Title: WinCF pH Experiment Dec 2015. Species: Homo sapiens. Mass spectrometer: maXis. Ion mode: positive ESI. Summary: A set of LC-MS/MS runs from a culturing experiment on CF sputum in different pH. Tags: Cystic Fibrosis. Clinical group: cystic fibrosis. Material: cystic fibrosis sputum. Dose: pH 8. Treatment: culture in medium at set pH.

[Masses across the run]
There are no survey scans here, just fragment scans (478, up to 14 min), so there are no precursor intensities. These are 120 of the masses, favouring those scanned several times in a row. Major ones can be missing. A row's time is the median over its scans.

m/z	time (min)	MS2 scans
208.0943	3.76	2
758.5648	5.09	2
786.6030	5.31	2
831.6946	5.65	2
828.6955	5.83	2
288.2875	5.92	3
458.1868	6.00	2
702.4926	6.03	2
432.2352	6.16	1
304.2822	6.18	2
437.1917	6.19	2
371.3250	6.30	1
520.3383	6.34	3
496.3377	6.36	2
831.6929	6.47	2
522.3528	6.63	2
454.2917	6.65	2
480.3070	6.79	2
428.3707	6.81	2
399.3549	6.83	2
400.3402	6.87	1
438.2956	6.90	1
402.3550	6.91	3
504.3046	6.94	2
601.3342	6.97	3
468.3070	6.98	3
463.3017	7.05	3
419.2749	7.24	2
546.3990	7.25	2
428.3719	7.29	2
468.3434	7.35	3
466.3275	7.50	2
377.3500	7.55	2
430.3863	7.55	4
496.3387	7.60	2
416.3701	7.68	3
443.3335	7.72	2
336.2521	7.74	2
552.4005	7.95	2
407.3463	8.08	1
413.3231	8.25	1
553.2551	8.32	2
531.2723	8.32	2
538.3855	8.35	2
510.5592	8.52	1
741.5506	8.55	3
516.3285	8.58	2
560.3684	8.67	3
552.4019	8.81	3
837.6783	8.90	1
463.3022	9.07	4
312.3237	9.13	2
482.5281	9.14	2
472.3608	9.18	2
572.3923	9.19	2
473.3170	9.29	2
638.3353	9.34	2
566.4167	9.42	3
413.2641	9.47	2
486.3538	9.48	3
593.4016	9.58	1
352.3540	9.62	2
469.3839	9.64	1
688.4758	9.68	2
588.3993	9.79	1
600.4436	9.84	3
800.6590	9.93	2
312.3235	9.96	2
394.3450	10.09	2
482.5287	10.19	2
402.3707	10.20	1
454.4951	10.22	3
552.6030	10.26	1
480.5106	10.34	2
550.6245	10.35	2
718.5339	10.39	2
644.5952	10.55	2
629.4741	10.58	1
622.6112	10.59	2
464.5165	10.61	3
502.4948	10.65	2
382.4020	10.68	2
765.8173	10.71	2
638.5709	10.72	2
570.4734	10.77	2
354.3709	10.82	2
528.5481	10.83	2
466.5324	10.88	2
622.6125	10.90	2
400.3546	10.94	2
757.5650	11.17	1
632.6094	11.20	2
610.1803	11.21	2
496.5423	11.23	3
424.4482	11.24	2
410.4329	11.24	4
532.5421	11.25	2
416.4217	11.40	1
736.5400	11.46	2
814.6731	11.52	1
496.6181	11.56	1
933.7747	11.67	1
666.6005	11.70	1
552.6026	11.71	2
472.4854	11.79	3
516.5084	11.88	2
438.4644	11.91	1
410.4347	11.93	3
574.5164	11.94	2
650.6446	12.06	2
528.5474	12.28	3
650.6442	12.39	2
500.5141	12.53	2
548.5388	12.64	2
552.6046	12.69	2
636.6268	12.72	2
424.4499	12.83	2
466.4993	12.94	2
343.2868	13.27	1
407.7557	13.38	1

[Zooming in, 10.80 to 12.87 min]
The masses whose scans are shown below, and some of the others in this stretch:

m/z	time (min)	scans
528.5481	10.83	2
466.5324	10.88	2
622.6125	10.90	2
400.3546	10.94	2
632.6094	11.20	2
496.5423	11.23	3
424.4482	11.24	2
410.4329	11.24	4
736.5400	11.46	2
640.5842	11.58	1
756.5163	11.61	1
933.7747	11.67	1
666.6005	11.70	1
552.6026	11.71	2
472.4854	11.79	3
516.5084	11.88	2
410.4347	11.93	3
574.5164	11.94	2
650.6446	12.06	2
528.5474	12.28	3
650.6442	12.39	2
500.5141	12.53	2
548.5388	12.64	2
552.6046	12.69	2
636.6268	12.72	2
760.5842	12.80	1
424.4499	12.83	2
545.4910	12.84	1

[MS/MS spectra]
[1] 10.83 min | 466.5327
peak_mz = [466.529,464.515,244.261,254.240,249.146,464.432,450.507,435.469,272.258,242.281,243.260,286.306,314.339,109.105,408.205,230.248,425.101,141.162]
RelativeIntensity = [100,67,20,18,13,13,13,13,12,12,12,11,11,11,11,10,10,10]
Best ion formula, uncertain: C32H68N+.

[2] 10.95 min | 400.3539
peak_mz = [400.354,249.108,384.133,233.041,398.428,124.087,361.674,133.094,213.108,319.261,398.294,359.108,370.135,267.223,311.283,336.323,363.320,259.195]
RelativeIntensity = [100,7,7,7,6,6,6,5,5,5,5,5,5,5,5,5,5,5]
Best ion formula, uncertain: C27H46NO+. A better scan would help confirm this.

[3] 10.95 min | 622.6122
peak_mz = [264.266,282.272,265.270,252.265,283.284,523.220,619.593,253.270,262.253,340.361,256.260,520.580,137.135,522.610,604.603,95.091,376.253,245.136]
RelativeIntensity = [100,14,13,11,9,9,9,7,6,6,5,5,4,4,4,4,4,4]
C40H80NO3+; most likely C40H79NO3 as [M+H]+. No structure assigned. (p = 0.98). Likely class: Sphingolipids.
Peaks: 262.253 C18H32N+; 264.266 C18H34N+; 520.580 C36H74N+

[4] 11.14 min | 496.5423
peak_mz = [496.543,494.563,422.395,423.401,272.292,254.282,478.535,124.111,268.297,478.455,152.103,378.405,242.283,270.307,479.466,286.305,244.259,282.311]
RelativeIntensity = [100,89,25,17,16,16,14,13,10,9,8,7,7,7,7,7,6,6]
Best ion formula, uncertain: C33H70NO+.

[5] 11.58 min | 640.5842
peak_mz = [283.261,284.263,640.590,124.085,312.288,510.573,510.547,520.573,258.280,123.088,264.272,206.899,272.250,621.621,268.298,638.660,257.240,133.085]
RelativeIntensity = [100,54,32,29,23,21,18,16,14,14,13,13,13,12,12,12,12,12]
Best ion formula, uncertain: C39H78NO5+.

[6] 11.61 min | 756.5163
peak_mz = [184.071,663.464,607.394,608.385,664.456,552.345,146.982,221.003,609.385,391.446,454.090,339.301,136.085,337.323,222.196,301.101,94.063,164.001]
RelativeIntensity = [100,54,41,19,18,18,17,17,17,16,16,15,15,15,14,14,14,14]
Unassigned.

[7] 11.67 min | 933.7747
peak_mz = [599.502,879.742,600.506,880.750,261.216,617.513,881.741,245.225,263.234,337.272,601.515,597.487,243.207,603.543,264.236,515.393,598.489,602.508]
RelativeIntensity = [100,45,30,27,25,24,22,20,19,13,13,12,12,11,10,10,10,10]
Losses from the precursor: 3 H2O to 879.742.

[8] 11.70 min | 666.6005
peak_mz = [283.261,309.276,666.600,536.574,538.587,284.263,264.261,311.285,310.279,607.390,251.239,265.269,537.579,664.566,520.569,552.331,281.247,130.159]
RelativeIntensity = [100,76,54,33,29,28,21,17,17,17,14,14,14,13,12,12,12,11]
Best ion formula, uncertain: C41H80NO5+. (p = 0.82).
Peaks: 281.247 C18H33O2+; 283.261 C18H35O2+; 309.276 C20H37O2+; 536.574 C36H74NO+; 538.587 C36H76NO+; 666.600 C41H80NO5+ precursor

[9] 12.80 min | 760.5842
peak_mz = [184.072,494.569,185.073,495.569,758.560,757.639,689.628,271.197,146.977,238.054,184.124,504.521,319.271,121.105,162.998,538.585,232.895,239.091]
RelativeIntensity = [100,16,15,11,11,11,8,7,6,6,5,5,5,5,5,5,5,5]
A weak lead: PC 34:1, C42H82NO8P, [M+H]+. A better scan would help confirm this. (p = 0.68).
Peaks: 239.091 C12H15O5+

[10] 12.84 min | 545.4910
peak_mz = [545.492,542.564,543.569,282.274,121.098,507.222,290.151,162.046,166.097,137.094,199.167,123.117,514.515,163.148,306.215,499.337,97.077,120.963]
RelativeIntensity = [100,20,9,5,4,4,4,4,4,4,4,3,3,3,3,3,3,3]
Low-mass fragments fit 163.148 C12H19+, 123.117 C9H15+.

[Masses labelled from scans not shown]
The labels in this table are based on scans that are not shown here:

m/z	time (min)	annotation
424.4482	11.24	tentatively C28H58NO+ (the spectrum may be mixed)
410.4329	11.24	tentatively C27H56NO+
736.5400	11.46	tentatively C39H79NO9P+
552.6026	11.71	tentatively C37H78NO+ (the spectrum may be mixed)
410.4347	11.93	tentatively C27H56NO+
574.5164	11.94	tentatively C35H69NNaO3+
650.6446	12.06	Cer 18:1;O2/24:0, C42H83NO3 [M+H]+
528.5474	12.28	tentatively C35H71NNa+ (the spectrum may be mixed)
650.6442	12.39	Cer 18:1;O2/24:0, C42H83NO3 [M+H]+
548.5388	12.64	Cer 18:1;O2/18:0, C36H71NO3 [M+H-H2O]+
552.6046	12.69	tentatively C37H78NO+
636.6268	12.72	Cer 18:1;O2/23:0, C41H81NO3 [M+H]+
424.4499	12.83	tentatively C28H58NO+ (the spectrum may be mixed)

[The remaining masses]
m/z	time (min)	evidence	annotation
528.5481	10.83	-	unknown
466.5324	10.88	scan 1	tentatively C32H68N+
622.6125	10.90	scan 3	probably C40H79NO3 [M+H]+
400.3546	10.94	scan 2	tentatively C27H46NO+
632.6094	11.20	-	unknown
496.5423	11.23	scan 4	tentatively C33H70NO+
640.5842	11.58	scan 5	tentatively C39H78NO5+
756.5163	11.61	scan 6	unknown
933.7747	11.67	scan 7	unknown
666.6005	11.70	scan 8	tentatively C41H80NO5+
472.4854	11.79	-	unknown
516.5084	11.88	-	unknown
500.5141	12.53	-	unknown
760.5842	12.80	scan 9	tentatively PC 34:1, C42H82NO8P [M+H]+
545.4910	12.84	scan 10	unknown